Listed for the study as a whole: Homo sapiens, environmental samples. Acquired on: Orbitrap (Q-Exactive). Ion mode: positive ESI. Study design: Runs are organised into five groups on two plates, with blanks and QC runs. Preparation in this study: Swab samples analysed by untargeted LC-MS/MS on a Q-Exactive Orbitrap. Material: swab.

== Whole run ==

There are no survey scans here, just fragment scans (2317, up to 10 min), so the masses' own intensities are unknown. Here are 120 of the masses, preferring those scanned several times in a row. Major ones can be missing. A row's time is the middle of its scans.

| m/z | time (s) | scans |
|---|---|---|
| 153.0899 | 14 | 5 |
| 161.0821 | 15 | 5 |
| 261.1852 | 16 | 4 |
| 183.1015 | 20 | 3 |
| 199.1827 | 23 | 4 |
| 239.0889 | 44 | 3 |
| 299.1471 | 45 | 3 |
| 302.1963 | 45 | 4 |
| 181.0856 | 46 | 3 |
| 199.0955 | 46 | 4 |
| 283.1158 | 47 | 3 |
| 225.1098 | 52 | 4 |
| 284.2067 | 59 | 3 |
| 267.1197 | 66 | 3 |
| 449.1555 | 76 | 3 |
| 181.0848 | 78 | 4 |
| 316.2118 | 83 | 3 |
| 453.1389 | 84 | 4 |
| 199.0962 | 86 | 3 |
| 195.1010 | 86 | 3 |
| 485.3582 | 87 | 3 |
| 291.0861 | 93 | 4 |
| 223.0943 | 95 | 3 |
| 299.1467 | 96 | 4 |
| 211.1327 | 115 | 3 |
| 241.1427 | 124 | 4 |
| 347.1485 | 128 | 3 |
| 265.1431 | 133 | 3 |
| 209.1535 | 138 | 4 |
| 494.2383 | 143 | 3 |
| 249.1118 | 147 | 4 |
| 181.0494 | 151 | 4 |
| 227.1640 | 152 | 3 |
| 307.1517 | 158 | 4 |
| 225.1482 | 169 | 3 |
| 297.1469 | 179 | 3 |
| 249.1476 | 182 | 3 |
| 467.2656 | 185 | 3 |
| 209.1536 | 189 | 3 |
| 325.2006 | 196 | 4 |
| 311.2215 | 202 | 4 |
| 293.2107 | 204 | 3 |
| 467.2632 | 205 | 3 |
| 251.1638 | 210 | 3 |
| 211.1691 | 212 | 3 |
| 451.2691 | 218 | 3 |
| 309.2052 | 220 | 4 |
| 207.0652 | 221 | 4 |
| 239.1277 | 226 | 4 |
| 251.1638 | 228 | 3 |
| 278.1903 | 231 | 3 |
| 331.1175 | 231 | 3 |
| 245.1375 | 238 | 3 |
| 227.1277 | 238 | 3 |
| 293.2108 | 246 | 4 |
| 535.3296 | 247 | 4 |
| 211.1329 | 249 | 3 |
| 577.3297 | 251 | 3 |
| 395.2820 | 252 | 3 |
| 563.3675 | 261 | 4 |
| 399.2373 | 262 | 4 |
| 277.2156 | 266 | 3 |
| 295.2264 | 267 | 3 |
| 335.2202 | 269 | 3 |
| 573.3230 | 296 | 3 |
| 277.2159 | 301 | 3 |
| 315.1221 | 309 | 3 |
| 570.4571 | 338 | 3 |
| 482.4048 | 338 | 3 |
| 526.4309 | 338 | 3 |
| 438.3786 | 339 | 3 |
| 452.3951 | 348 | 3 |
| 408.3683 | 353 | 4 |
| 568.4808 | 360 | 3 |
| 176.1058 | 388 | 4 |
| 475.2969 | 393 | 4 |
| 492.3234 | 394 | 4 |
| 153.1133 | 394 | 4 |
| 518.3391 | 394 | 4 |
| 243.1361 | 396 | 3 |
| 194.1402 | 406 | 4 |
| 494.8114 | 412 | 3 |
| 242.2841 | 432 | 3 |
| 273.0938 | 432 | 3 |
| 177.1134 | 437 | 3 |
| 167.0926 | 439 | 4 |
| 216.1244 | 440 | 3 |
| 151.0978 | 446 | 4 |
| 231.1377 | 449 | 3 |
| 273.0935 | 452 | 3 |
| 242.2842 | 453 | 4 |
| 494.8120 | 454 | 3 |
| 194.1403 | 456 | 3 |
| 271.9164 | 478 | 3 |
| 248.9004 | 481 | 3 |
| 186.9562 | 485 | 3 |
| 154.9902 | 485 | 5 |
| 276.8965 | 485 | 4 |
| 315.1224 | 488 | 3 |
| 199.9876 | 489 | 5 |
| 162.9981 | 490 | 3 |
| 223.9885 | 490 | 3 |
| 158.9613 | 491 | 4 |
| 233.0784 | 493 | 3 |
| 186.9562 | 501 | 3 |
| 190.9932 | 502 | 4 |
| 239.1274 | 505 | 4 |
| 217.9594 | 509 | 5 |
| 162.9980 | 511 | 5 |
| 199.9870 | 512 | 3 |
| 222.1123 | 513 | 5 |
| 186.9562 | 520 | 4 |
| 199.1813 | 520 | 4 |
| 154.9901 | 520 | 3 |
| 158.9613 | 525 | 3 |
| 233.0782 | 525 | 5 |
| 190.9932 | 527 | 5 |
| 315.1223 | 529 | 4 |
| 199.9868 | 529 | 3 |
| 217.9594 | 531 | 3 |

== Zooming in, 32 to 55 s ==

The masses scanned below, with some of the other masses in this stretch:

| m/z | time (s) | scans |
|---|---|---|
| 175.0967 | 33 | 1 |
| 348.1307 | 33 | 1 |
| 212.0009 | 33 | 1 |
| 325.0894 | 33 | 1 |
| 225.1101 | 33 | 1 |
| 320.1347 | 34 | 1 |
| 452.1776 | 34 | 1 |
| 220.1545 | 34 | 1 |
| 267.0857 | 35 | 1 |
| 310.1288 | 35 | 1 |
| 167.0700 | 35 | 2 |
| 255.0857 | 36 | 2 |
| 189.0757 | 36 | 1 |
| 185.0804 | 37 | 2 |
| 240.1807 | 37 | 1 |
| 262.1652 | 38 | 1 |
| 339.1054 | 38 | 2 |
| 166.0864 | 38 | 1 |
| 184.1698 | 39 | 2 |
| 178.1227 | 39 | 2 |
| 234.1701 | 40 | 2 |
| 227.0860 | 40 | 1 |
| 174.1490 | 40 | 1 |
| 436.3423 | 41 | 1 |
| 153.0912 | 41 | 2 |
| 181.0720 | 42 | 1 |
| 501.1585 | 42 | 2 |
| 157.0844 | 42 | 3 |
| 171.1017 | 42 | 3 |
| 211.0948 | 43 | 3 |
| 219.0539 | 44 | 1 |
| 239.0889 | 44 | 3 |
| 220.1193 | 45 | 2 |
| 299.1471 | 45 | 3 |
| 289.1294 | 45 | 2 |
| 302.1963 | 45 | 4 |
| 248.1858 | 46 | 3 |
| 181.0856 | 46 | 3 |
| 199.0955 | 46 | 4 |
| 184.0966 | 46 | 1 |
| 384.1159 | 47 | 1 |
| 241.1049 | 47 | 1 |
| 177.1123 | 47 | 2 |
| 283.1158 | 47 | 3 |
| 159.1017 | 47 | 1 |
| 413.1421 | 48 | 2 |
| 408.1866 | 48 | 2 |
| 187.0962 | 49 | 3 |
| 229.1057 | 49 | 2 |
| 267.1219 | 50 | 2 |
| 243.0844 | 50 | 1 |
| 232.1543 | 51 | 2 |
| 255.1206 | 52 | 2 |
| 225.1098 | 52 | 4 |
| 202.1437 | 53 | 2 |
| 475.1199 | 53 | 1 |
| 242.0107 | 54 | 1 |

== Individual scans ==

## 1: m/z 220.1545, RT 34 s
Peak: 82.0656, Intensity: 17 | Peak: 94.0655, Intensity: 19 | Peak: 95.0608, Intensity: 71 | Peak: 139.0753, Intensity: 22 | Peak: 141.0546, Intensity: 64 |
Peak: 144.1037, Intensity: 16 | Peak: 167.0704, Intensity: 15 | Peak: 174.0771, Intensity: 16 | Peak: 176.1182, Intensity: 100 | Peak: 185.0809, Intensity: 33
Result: Tentative composition C10H22NO4+. A better scan would help confirm this. Some main peaks are unassigned, so the spectrum may be mixed.

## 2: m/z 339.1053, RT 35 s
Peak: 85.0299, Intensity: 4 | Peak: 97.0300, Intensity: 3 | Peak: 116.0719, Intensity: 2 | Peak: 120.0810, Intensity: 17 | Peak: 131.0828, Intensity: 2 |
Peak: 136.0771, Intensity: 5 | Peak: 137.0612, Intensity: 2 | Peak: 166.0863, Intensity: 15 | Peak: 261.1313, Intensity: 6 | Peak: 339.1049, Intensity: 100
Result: Small ions: 120.0810 C8H10N+. Possible markers: 120.0810 (phenylalanine immonium).

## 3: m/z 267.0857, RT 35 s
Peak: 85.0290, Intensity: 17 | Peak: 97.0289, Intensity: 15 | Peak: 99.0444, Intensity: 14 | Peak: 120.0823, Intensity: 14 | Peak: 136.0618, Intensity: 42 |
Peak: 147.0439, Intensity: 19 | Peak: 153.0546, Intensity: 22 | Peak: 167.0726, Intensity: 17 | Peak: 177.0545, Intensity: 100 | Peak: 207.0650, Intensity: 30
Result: Precursor loses C2H4O2 to 207.0650. Small ions: 153.0546 C8H9O3+, 136.0618 C5H6N5+, 99.0444 C5H7O2+, 97.0289 C5H5O2+, 85.0290 C4H5O2+. Possible markers: 136.0618 (protonated adenine).

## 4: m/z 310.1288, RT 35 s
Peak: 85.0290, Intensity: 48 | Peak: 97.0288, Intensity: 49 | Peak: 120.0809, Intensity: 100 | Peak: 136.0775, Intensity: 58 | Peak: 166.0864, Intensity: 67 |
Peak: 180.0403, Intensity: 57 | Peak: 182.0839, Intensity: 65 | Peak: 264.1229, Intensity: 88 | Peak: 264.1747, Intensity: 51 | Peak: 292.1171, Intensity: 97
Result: Precursor loses CH2O2 to 264.1229. Small ions: 120.0809 C8H10N+, 97.0288 C5H5O2+, 85.0290 C4H5O2+. Possible markers: 120.0809 (phenylalanine immonium).

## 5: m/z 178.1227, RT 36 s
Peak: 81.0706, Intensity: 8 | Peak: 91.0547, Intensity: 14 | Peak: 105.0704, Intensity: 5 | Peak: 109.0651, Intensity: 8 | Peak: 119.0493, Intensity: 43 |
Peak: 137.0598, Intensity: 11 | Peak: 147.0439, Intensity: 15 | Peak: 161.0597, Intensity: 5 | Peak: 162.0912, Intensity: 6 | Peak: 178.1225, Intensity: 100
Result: Ion formula C11H16NO+; adduct and structure open.
Annotated peaks:
81.0706 C6H9+ (loss of C5H7NO)
91.0547 C7H7+ (loss of C4H9NO)
105.0704 C8H9+ (loss of C3H7NO)
109.0651 C7H9O+ (loss of C4H7N)
119.0493 C8H7O+ (loss of C3H9N)
162.0912 C10H12NO+ (loss of CH4)
178.1225 C11H16NO+ (precursor)

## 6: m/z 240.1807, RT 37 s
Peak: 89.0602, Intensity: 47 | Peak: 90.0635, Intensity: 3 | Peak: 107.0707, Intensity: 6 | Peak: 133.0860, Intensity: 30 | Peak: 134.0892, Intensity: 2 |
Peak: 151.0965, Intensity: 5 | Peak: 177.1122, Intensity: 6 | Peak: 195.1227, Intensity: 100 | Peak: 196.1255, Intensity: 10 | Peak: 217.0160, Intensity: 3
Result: [M+NH4]+ of C10H22O5, probably 3,6,9,12-Tetraoxatetradecan-1-ol, CCOCCOCCOCCOCCO. Likely class: Organooxygen compounds.
Annotated peaks:
89.0602 C4H9O2+
107.0707 C4H11O3+ from *OCCOCCO
151.0965 C6H15O4+ from *OCCOCCOCCO
177.1122 C8H17O4+
195.1227 C8H19O5+ (loss of C2H7N)
Possible structures for C10H22O5 [M+NH4]+ (probability):
0.73 3,6,9,12-Tetraoxatetradecan-1-ol, CCOCCOCCOCCOCCO
0.27 none of these

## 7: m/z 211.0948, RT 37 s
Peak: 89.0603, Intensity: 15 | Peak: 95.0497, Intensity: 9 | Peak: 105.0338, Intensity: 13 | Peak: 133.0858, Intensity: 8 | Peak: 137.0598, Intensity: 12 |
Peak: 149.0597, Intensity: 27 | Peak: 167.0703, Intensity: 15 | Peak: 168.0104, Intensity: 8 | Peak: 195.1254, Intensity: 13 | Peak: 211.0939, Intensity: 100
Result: Tentative composition C9H16NaO4+. A better scan would help confirm this.

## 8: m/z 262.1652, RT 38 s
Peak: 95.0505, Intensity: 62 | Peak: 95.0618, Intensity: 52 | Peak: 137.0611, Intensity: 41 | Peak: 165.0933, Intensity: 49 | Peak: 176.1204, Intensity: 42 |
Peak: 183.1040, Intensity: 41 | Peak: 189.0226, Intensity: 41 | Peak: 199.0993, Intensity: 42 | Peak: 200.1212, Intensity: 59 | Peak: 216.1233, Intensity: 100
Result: Tentative composition C12H24NO5+.

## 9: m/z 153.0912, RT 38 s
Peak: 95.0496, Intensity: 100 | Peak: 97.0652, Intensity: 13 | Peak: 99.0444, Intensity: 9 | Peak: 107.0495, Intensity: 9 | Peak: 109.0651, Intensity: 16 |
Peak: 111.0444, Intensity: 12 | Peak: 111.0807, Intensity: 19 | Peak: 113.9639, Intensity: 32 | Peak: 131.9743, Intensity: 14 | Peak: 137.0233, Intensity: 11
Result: C9H13O2+; most likely C9H12O2 as [M+H]+. No structure assigned.
Annotated peaks:
95.0496 C6H7O+ (loss of C3H6O)
97.0652 C6H9O+ (loss of C3H4O)
99.0444 C5H7O2+ (loss of C4H6)
107.0495 C7H7O+ (loss of C2H6O)
109.0651 C7H9O+ (loss of C2H4O)
111.0444 C6H7O2+ (loss of C3H6)
111.0807 C7H11O+ (loss of C2H2O)

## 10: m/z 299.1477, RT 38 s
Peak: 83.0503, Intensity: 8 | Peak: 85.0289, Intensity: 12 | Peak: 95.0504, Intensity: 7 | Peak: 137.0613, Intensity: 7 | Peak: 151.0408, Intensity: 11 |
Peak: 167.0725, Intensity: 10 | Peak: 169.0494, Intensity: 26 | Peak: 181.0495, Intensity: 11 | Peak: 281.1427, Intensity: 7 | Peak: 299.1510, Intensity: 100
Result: Small ions: 85.0289 C4H5O2+.

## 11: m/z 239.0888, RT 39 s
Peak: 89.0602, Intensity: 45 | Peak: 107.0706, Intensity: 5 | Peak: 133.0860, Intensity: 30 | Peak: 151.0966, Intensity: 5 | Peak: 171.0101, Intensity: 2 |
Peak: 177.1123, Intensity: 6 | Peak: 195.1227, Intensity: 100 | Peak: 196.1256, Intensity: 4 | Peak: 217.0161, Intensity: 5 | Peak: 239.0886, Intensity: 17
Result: Ion formula C10H16NaO5+; adduct and structure open. A better scan would help confirm this. Some main peaks are unassigned, so the spectrum may be mixed.

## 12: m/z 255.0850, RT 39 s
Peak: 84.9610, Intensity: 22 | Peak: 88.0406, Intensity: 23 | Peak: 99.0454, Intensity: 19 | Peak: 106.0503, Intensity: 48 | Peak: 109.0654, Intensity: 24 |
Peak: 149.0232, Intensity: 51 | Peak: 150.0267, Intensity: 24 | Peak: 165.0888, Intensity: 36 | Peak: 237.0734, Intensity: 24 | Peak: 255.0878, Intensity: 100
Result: Small ions: 109.0654 C7H9O+, 106.0503 C3H8NO3+.

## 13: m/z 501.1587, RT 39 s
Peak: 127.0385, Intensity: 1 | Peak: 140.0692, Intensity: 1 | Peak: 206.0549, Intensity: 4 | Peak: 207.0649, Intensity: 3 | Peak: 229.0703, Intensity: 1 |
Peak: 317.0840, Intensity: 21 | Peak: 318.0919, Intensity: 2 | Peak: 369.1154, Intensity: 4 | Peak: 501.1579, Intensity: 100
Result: [M+Na]+ of C20H30O13; a weak lead is COc1cc(OC)c(OC2OC(COC3OCC(O)(CO)C3O)C(O)C(O)C2O)c(OC)c1 or something close to it. Likely class: Organooxygen compounds.
Annotated peaks:
206.0549 C9H11NaO4+•
207.0649 C11H11O4+
317.0840 C11H18NaO9+
369.1154 C15H22NaO9+
501.1579 C20H30NaO13+ (precursor)

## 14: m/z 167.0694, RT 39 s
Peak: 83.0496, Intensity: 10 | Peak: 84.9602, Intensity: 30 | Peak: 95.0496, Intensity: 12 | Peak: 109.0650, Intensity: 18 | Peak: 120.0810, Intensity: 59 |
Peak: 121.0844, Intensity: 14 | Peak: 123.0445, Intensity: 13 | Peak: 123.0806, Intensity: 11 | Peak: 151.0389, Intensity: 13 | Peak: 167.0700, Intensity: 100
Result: Small ions: 123.0445 C7H7O2+, 109.0650 C7H9O+, 95.0496 C6H7O+, 83.0496 C5H7O+.

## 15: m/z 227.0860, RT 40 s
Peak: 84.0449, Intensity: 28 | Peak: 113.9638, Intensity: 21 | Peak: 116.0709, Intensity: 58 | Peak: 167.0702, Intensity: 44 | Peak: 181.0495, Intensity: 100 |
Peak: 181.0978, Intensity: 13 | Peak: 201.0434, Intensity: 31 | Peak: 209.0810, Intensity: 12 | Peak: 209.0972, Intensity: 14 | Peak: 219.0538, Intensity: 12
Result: Small ions: 116.0709 C5H10NO2+, 84.0449 C4H6NO+. Possible markers: 84.0449 (glutamate or glutamine fragment).

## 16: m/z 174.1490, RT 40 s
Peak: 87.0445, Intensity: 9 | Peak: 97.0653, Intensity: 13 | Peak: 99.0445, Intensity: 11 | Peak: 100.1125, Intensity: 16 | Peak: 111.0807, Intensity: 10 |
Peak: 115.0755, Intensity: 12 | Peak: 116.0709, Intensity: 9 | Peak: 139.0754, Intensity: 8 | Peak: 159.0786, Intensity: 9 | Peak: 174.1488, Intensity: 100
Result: C9H20NO2+; most likely C9H19NO2 as [M+H]+. No structure assigned.

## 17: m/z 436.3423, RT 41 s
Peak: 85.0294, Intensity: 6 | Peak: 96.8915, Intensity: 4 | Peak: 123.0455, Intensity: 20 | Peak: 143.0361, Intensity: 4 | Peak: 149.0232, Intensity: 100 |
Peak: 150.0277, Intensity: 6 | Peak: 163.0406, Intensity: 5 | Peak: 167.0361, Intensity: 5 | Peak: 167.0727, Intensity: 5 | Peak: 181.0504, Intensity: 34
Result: C26H46NO4+; most likely C26H42O4 as [M+NH4]+. No structure assigned. Likely class: Benzene and substituted derivatives.
Annotated peaks:
85.0294 C4H5O2+
149.0232 C8H5O3+
181.0504 C9H9O4+
Possible structures for C26H42O4 [M+NH4]+ (probability):
0.10 Dinonyl phthalate, CCCCCCCCCOC(=O)c1ccccc1C(=O)OCCCCCCCCC
0.03 dinonan-2-yl benzene-1,3-dicarboxylate, CCCCCCCC(C)OC(=O)c1cccc(C(=O)OC(C)CCCCCCC)c1
0.03 Di(2,6-dimethyl-4-heptyl) phthalate, CC(C)CC(CC(C)C)OC(=O)c1ccccc1C(=O)OC(CC(C)C)CC(C)C
0.84 none of these

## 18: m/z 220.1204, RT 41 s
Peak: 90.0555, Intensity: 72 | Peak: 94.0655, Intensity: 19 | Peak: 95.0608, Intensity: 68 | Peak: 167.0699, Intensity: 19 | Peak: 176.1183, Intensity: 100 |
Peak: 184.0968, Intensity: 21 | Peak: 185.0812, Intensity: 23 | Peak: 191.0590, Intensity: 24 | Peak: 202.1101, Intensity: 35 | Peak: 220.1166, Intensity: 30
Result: Tentative composition C10H14N5O+. A better scan would help confirm this.

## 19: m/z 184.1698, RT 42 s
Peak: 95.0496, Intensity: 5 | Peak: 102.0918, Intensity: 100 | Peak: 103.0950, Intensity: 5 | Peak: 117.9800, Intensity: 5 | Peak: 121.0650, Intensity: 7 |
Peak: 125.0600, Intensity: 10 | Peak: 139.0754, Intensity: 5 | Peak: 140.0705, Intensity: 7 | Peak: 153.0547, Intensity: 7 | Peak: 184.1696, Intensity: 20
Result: C11H22NO+; most likely C11H21NO as [M+H]+. No structure assigned.
Annotated peaks:
95.0496 C6H7O+
102.0918 C5H12NO+ (loss of C6H10)
184.1696 C11H22NO+ (precursor)

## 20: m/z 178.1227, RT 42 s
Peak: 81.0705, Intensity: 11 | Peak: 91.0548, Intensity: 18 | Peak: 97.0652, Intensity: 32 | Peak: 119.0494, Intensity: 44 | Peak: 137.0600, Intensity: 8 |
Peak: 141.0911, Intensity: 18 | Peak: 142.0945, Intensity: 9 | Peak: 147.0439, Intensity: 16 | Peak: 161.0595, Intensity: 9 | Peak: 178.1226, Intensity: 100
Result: Tentative composition C11H16NO+.
Annotated peaks:
81.0705 C6H9+ (loss of C5H7NO)
91.0548 C7H7+ (loss of C4H9NO)
97.0652 C6H9O+ (loss of C5H7N)
119.0494 C8H7O+ (loss of C3H9N)
178.1226 C11H16NO+ (precursor)

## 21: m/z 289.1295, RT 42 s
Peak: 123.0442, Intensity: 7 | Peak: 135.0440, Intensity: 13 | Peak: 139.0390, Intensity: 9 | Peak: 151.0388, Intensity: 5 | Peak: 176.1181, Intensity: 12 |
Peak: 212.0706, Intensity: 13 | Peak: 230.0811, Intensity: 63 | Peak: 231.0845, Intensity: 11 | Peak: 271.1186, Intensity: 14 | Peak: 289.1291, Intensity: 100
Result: C14H17N4O3+; most likely C14H16N4O3 as [M+H]+. No structure assigned.
Annotated peaks:
123.0442 C7H7O2+
135.0440 C8H7O2+
139.0390 C7H7O3+
151.0388 C8H7O3+
176.1181 C10H14N3+
212.0706 C13H10NO2+ (loss of CH7N3O)
230.0811 C13H12NO3+ (loss of CH5N3)
271.1186 C14H15N4O2+ (loss of H2O)
289.1291 C14H17N4O3+ (precursor)

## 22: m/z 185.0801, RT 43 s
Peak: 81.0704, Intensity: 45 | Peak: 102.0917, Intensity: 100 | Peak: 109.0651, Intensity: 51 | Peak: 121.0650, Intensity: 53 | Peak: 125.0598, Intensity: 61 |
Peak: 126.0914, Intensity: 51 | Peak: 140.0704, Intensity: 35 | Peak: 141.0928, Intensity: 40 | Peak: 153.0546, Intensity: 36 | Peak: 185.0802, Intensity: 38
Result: C9H13O4+; most likely C9H12O4 as [M+H]+. No structure assigned.
Annotated peaks:
81.0704 C6H9+
109.0651 C7H9O+ (loss of C2H4O3)
121.0650 C8H9O+ (loss of CH2O2 + H2O)
125.0598 C7H9O2+ (loss of C2H4O2)
153.0546 C8H9O3+ (loss of CH4O)
185.0802 C9H13O4+ (precursor)
Possible structures for C9H12O4 [M+H]+ (probability):
0.15 Vanylglycol, COc1cc(C(O)CO)ccc1O
0.85 none of these

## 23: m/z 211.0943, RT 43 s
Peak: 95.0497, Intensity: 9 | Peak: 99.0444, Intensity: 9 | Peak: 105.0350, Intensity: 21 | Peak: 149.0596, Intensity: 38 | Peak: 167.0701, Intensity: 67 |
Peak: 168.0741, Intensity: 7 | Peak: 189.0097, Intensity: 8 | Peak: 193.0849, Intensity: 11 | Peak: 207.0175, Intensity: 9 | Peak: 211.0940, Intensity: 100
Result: Tentative composition C9H16NaO4+. A better scan would help confirm this.

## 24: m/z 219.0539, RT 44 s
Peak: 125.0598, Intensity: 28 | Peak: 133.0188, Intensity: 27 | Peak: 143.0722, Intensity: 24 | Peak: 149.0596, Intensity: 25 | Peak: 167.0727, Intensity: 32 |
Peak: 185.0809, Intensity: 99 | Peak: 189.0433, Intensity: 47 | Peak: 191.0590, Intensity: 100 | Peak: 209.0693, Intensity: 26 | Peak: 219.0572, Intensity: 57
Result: Likely iron adduct ion: FeC5H15N4O2+. A better scan would help confirm this.

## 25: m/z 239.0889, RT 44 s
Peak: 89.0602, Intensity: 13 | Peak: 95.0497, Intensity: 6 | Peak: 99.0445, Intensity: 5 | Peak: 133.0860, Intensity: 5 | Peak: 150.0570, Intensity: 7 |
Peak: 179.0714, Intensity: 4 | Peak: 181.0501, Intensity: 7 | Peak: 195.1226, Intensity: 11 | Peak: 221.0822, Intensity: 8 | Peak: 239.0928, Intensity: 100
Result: Small ions: 133.0860 C6H13O3+, 99.0445 C5H7O2+, 95.0497 C6H7O+, 89.0602 C4H9O2+. Possible markers: 133.0860 (polyethylene glycol unit), 89.0602 (polyethylene glycol unit).

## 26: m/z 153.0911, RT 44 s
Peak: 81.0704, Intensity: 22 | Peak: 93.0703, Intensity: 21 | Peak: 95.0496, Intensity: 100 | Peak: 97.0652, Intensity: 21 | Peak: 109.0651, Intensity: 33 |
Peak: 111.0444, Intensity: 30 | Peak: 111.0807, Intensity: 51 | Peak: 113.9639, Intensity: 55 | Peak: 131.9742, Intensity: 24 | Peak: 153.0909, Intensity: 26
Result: C9H13O2+; most likely C9H12O2 as [M+H]+. No structure assigned.
Annotated peaks:
81.0704 C6H9+ (loss of C3H4O2)
93.0703 C7H9+ (loss of C2H4O2)
95.0496 C6H7O+ (loss of C3H6O)
97.0652 C6H9O+ (loss of C3H4O)
109.0651 C7H9O+ (loss of C2H4O)
111.0444 C6H7O2+ (loss of C3H6)
111.0807 C7H11O+ (loss of C2H2O)
153.0909 C9H13O2+ (precursor)

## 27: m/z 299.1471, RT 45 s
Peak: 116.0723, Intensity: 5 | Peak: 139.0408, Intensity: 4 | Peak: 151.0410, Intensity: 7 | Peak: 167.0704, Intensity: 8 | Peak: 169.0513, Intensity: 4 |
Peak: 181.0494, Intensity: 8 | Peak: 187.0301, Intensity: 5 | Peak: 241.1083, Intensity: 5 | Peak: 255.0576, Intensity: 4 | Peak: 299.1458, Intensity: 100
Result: Tentative composition C13H24NaO6+. A better scan would help confirm this.

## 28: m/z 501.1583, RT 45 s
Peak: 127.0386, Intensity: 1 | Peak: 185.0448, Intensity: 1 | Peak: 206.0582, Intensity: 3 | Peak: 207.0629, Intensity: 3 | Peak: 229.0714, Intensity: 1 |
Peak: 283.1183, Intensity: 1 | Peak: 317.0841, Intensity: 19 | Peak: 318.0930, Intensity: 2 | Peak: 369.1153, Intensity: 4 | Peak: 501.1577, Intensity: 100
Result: [M+Na]+ of C20H30O13; a weak lead is COc1cc(OC)c(OC2OC(COC3OCC(O)(CO)C3O)C(O)C(O)C2O)c(OC)c1 or something close to it. Likely class: Organooxygen compounds.
Annotated peaks:
206.0582 C11H10O4+•
207.0629 C9H12NaO4+
317.0841 C11H18NaO9+
369.1153 C15H22NaO9+
501.1577 C20H30NaO13+ (precursor)

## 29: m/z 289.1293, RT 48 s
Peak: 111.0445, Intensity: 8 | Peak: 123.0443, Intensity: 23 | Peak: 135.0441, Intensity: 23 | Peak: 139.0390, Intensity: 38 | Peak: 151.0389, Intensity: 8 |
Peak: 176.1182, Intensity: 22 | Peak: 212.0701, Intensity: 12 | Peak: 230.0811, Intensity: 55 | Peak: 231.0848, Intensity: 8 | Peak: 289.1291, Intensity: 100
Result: C14H17N4O3+; most likely C14H16N4O3 as [M+H]+. No structure assigned.
Annotated peaks:
111.0445 C6H7O2+
123.0443 C7H7O2+
135.0441 C8H7O2+
139.0390 C7H7O3+
151.0389 C8H7O3+
176.1182 C10H14N3+
212.0701 C13H10NO2+ (loss of CH7N3O)
230.0811 C13H12NO3+ (loss of CH5N3)
289.1291 C14H17N4O3+ (precursor)

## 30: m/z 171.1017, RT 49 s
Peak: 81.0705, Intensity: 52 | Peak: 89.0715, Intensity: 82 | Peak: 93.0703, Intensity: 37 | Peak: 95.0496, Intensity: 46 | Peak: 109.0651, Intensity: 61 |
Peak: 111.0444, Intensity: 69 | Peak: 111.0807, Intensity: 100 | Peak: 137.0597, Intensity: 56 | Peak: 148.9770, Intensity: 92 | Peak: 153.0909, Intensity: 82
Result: C9H15O3+; most likely C9H14O3 as [M+H]+. No structure assigned.
Annotated peaks:
81.0705 C6H9+ (loss of C3H6O3)
93.0703 C7H9+ (loss of C2H6O3)
95.0496 C6H7O+ (loss of C3H8O2)
109.0651 C7H9O+ (loss of C2H6O2)
111.0444 C6H7O2+ (loss of C3H8O)
111.0807 C7H11O+ (loss of C2H4O2)
137.0597 C8H9O2+
153.0909 C9H13O2+ (loss of H2O)

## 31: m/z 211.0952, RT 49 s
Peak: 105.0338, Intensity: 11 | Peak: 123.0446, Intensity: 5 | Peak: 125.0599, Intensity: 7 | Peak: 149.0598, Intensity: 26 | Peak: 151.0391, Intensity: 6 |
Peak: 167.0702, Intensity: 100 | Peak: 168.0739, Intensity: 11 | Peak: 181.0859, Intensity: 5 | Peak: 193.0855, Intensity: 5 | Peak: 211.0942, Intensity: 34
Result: Tentative composition C11H15O4+. A better scan would help confirm this.
Annotated peaks:
105.0338 C7H5O+
123.0446 C7H7O2+ (loss of C4H8O2)
125.0599 C7H9O2+ (loss of C4H6O2)
149.0598 C9H9O2+ (loss of C2H6O2)
151.0391 C8H7O3+ (loss of C3H8O)
167.0702 C9H11O3+ (loss of C2H4O)
181.0859 C10H13O3+ (loss of CH2O)
193.0855 C11H13O3+ (loss of H2O)

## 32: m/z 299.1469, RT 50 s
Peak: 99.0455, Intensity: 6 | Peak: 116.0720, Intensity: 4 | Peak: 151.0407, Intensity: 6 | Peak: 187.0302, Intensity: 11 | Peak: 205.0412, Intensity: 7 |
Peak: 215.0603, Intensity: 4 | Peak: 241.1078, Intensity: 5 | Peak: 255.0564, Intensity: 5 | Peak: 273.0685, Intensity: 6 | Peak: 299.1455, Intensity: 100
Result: Tentative composition C13H24NaO6+. A better scan would help confirm this.

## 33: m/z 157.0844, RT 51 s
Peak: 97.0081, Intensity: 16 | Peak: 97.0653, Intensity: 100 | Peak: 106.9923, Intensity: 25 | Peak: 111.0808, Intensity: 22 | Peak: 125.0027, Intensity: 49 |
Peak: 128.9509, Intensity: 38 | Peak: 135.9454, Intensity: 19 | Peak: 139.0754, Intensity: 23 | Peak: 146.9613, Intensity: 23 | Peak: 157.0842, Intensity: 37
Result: Small ions: 111.0808 C7H11O+, 97.0653 C6H9O+.

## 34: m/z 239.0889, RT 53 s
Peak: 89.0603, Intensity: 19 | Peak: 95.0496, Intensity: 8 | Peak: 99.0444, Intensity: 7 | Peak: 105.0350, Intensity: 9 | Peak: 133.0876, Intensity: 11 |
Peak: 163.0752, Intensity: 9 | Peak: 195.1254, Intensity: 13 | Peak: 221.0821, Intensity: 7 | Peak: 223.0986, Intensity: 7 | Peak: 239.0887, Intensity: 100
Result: Tentative composition C10H16NaO5+. A better scan would help confirm this.

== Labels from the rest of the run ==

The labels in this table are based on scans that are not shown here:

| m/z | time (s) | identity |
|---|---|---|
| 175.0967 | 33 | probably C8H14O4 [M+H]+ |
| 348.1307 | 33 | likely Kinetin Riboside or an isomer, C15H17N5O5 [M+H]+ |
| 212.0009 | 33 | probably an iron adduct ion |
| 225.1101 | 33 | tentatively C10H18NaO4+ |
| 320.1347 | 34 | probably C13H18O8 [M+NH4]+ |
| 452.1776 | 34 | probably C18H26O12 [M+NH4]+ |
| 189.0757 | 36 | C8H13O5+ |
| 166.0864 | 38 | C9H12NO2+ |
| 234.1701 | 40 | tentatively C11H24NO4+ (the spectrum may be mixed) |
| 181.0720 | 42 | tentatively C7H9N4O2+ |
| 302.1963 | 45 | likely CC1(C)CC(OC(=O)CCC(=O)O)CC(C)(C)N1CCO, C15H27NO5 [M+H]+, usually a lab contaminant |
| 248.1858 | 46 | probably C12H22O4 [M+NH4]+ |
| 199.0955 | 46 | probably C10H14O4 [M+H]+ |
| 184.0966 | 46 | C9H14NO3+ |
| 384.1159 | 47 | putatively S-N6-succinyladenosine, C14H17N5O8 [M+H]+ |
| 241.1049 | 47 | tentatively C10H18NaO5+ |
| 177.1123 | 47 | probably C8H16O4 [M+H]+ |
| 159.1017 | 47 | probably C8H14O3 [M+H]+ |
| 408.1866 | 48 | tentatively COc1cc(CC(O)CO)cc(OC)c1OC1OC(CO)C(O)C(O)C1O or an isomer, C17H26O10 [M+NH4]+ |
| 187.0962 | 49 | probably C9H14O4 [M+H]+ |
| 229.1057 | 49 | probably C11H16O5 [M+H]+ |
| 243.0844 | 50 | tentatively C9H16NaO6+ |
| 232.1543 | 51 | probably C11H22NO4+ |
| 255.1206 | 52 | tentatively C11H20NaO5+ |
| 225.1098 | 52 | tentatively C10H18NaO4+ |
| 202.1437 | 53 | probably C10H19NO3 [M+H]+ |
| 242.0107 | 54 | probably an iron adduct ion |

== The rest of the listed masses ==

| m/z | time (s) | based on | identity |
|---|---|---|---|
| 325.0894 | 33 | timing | probably [M+Na]+ of the molecule that gives 320.1347 (C13H18O8) |
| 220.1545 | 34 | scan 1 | tentatively C10H22NO4+ (the spectrum may be mixed) |
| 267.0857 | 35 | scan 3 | no label |
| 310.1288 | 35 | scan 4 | no label |
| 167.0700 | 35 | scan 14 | no label |
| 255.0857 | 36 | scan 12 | no label |
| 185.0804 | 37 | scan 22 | probably C9H12O4 [M+H]+ |
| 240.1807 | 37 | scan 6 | likely 3,6,9,12-Tetraoxatetradecan-1-ol, C10H22O5 [M+NH4]+, usually a lab contaminant |
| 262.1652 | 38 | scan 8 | tentatively C12H24NO5+ |
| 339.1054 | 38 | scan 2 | no label |
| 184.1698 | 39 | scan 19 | probably C11H21NO [M+H]+ |
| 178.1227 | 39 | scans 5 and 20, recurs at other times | C11H16NO+ (perhaps background, or a peak's tail) |
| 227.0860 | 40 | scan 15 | no label |
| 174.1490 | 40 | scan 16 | probably C9H19NO2 [M+H]+ |
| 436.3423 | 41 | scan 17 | probably C26H42O4 [M+NH4]+ |
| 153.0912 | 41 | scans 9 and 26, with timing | probably [M+H-H2O]+ of the molecule that gives 171.1017 (C9H14O3) |
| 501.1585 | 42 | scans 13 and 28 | tentatively COc1cc(OC)c(OC2OC(COC3OCC(O)(CO)C3O)C(O)C(O)C2O)c(OC)c1 or an isomer, C20H30O13 [M+Na]+ |
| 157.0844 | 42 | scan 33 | no label |
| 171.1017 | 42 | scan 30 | probably C9H14O3 [M+H]+ |
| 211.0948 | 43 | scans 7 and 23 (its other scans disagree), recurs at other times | tentatively C9H16NaO4+ (perhaps background, or a peak's tail) |
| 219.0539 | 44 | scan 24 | probably an iron adduct ion |
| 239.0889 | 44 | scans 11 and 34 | probably C10H16NaO5+ (the spectrum may be mixed) |
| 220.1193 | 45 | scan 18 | tentatively C10H14N5O+ |
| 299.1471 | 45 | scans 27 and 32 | tentatively C13H24NaO6+ |
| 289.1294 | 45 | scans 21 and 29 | probably C14H16N4O3 [M+H]+ |
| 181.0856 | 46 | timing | probably [M+H-H2O]+ of the molecule that gives 199.0955 (C10H14O4) |
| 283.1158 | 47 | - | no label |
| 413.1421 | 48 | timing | probably [M+Na]+ of the molecule that gives 408.1866 (tentatively COc1cc(CC(O)CO)cc(OC)c1OC1OC(CO)C(O)C(O)C1O or an isomer) |
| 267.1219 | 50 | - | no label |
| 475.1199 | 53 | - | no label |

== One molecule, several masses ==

- At 34 s, 2 masses probably come from one molecule, C13H18O8: 320.1347 [M+NH4]+ and 325.0894 [M+Na]+.
- At 42 s, 2 masses probably come from one molecule, C9H14O3: 171.1017 [M+H]+ and 153.0912 [M+H-H2O]+.
- At 46 s, 2 masses probably come from one molecule, C10H14O4: 199.0955 [M+H]+ and 181.0856 [M+H-H2O]+.
- At 48 s, 2 masses probably come from one molecule, tentatively COc1cc(CC(O)CO)cc(OC)c1OC1OC(CO)C(O)C(O)C1O or an isomer (C17H26O10): 408.1866 [M+NH4]+ and 413.1421 [M+Na]+.